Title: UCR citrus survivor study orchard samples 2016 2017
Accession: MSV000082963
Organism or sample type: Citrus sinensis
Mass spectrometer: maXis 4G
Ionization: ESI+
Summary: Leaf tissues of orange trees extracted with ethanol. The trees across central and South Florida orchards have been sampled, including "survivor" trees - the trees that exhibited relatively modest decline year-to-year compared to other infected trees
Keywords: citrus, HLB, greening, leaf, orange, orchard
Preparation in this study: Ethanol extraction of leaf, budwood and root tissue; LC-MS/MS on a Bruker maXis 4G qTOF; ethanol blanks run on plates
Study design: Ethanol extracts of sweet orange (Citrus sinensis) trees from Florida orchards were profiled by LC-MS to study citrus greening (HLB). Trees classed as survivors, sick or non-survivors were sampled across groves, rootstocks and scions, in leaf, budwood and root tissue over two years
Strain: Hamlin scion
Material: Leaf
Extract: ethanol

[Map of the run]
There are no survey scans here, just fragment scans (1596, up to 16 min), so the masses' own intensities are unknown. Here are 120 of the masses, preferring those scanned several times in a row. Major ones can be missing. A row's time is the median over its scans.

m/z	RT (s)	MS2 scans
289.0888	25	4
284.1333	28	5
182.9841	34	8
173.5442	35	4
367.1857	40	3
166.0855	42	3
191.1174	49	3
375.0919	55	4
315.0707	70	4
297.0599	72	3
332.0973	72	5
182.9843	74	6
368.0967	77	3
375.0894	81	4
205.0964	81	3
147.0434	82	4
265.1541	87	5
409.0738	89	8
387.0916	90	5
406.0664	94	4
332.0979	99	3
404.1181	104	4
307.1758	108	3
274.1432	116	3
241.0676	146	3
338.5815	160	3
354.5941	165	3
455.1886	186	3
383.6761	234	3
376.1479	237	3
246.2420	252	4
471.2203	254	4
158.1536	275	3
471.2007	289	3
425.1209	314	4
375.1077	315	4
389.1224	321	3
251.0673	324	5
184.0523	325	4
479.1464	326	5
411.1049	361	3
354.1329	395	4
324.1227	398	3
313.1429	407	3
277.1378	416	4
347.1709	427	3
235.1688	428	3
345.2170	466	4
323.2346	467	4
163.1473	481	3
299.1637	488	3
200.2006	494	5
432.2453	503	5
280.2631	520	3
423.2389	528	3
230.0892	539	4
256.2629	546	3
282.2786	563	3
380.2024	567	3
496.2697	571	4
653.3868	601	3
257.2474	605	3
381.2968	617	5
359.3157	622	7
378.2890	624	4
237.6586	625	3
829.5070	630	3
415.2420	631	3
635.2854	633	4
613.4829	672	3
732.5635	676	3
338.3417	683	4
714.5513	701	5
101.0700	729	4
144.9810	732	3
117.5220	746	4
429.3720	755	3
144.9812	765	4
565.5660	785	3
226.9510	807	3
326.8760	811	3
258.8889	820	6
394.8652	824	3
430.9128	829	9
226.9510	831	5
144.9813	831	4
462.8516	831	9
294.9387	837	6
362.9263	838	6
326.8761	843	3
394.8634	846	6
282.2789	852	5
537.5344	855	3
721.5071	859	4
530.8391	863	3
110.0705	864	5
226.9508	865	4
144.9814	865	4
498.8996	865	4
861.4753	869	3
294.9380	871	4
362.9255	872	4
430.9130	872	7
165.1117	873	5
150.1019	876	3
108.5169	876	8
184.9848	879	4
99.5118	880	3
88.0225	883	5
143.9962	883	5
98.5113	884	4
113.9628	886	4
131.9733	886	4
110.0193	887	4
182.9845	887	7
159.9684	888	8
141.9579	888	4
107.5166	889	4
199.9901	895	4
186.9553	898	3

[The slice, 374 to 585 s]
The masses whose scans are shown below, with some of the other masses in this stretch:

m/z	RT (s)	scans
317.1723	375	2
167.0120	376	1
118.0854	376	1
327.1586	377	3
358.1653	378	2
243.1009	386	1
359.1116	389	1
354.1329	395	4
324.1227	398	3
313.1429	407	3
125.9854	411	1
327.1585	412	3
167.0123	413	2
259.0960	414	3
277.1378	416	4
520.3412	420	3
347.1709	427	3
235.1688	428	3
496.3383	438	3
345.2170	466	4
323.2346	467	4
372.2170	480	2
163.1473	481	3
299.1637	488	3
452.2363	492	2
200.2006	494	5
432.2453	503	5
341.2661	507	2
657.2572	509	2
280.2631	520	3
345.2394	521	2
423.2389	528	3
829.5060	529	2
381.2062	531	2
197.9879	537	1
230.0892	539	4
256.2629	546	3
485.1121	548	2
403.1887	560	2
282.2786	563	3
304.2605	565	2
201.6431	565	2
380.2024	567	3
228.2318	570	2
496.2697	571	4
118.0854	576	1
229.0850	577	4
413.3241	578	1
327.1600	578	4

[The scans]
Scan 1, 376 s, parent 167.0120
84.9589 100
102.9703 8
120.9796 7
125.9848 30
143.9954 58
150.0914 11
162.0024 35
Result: Reads as inorganic or metal-containing ion.

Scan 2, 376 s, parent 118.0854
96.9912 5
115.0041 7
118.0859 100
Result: Tentative composition C5H12NO2+. This scan alone may not settle the call.

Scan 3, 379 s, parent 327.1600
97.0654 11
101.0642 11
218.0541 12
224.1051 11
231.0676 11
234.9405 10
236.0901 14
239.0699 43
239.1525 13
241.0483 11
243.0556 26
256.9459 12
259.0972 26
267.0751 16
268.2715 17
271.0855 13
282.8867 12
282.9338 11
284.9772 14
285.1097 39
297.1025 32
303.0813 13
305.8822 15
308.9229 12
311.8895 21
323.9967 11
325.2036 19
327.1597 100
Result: Neutral losses: C5H8 to 259.0972. Tentative composition C20H23O4+. Some main peaks are unassigned, so the spectrum may be mixed.

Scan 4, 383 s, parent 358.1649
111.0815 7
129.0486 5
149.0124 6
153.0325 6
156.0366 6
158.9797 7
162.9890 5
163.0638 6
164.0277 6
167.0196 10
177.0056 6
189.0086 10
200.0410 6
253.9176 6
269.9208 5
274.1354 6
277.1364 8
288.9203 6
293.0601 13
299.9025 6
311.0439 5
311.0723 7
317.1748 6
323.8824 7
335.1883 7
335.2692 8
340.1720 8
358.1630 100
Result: Tentative composition C20H24NO5+. This scan alone may not settle the call.

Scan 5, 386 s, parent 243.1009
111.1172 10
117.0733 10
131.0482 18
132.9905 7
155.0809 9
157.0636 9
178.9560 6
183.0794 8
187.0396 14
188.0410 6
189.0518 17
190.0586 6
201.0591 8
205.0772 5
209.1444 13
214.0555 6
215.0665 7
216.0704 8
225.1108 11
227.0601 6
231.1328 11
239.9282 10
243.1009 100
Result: Neutral losses: C4H8 to 187.0396, C2H4O2 to 183.0794. Tentative composition C15H15O3+.

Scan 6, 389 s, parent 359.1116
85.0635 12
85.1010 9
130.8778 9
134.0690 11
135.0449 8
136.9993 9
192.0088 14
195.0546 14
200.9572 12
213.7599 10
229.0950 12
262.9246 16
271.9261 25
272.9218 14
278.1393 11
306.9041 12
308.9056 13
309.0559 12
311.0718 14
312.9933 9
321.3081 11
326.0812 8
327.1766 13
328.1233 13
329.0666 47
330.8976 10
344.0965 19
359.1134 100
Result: Tentative composition C19H19O7+. Some main peaks are unassigned, so the spectrum may be mixed.

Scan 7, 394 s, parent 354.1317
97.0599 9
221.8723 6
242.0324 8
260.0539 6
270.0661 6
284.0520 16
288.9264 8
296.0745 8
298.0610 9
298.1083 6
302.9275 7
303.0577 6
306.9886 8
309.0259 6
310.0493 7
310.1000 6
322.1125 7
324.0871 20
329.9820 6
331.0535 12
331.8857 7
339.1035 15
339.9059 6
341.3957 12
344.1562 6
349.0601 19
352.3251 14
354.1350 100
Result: The ion is C20H20NO5+. This scan alone may not settle the call.

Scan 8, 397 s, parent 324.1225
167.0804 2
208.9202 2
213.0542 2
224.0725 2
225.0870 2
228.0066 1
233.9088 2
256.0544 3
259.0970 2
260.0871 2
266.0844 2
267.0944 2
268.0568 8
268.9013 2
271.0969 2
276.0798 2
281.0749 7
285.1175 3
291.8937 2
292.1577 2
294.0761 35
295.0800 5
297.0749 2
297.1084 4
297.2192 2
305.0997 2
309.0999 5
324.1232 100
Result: Tentative composition C19H18NO4+.

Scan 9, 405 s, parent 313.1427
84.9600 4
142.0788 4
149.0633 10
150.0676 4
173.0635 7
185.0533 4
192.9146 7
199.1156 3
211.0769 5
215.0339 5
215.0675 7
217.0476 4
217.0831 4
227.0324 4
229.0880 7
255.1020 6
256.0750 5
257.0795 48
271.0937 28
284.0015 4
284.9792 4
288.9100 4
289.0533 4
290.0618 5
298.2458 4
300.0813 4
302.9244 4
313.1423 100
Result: Neutral losses: C3H6 to 271.0937, C4H8 to 257.0795. Likely formula C19H20O4 ([M+H]+, ion C19H21O4+).

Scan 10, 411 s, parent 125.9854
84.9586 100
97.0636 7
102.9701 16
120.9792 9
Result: Probably not a sample metabolite as such: calcium adduct ion, CaC3H4NO2+.

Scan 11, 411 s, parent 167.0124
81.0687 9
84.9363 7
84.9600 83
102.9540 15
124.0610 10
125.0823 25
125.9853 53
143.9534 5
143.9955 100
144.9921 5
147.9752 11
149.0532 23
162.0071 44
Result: Probably not a sample metabolite as such: calcium adduct ion, CaC5H7N2O2+. This scan alone may not settle the call.

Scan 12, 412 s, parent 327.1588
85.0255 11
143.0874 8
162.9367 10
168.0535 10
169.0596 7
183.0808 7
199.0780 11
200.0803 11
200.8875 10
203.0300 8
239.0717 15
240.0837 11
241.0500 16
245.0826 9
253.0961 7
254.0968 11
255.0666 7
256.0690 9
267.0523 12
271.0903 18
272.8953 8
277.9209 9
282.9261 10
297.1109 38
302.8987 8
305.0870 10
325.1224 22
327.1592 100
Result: Tentative composition C20H23O4+.

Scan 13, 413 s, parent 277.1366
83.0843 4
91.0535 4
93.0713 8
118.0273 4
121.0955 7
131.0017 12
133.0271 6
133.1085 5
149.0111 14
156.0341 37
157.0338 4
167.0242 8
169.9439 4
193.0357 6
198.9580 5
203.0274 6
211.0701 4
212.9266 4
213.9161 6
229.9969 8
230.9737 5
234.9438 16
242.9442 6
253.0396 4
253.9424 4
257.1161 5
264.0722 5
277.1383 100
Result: By mass alone: 83.0843 C6H11+. No confident formula. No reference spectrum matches.

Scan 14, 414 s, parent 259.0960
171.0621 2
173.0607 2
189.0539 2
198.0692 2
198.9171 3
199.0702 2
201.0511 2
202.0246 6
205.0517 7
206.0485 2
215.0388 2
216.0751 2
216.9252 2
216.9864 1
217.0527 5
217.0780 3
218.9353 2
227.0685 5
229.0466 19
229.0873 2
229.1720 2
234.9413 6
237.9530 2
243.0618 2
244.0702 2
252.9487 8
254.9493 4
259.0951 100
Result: Neutral losses: CH4O to 227.0685. The ion is C15H15O4+.

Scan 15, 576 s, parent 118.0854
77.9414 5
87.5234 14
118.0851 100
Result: The ion is C5H12NO2+. This scan alone may not settle the call.

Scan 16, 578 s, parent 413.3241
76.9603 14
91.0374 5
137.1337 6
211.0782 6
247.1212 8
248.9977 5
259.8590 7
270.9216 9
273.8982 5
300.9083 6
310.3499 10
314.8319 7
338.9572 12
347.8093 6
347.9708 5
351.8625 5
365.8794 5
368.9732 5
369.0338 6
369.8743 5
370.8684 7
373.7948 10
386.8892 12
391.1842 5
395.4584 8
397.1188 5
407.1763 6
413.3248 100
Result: By mass alone: 137.1337 C10H17+, 91.0374 C3H7O3+. No confident formula. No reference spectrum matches.

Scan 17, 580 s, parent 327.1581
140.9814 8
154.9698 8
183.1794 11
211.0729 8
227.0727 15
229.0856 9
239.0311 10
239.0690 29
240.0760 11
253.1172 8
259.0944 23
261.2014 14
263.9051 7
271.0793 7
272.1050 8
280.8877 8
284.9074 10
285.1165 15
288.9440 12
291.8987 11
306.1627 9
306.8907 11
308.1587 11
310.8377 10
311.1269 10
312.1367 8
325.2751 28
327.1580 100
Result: Neutral losses: C5H8 to 259.0944. Likely formula C20H22O4 ([M+H]+, ion C20H23O4+).

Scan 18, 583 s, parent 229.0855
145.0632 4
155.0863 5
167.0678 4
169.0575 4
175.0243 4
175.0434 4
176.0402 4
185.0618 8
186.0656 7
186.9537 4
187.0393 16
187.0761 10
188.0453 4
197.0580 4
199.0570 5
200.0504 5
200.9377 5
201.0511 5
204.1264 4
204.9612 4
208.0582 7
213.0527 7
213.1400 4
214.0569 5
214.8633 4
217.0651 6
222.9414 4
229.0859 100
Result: Neutral losses: CH4O to 197.0580, C2H2O to 187.0761, C3H6 to 187.0393, C2H2O3 to 155.0863. The ion is C14H13O3+.

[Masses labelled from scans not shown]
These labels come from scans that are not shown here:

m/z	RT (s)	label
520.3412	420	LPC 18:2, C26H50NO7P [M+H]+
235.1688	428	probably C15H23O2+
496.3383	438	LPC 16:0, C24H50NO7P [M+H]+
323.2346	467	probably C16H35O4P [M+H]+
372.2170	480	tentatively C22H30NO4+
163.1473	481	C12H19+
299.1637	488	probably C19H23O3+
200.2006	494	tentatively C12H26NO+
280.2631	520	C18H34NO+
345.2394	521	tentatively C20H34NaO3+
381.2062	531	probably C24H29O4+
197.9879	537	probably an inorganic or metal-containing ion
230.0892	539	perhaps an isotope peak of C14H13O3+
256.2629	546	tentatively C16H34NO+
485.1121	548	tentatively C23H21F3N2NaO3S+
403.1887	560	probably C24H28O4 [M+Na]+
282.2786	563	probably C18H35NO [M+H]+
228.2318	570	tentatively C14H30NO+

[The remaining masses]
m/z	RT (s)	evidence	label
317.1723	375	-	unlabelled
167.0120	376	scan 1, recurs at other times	probably an inorganic or metal-containing ion (perhaps background, or a peak's tail)
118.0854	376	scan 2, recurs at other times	tentatively C5H12NO2+ (perhaps background, or a peak's tail)
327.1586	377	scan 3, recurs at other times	tentatively C20H23O4+ (the spectrum may be mixed) (perhaps background, or a peak's tail)
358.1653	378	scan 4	tentatively C20H24NO5+
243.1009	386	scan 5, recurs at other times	tentatively C15H15O3+ (perhaps background, or a peak's tail)
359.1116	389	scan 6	tentatively C19H19O7+ (the spectrum may be mixed)
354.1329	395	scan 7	probably C20H20NO5+
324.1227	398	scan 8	tentatively C19H18NO4+
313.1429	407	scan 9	probably C19H20O4 [M+H]+
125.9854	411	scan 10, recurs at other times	probably a calcium adduct ion (perhaps background, or a peak's tail)
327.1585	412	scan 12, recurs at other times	tentatively C20H23O4+ (perhaps background, or a peak's tail)
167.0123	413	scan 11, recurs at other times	probably a calcium adduct ion (perhaps background, or a peak's tail)
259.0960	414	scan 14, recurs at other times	probably C15H15O4+ (perhaps background, or a peak's tail)
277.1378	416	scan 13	unlabelled
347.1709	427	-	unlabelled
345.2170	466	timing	probably [M+Na]+ of the molecule that gives 323.2346 (C16H35O4P)
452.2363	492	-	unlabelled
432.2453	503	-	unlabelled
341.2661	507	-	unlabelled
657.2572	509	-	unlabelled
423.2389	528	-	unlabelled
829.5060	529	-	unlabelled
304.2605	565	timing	probably [M+Na]+ of the molecule that gives 282.2786 (C18H35NO)
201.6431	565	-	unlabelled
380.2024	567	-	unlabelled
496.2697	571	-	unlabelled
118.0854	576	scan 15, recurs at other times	probably C5H12NO2+ (perhaps background, or a peak's tail)
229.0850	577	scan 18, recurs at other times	probably C14H13O3+ (perhaps background, or a peak's tail)
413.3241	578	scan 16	unlabelled
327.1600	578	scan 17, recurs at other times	probably C20H22O4 [M+H]+ (perhaps background, or a peak's tail)

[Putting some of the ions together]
- At 467 s, 2 masses probably come from one molecule, C16H35O4P: 323.2346 [M+H]+ and 345.2170 [M+Na]+.
- At 563 s, 2 masses probably come from one molecule, C18H35NO: 282.2786 [M+H]+ and 304.2605 [M+Na]+.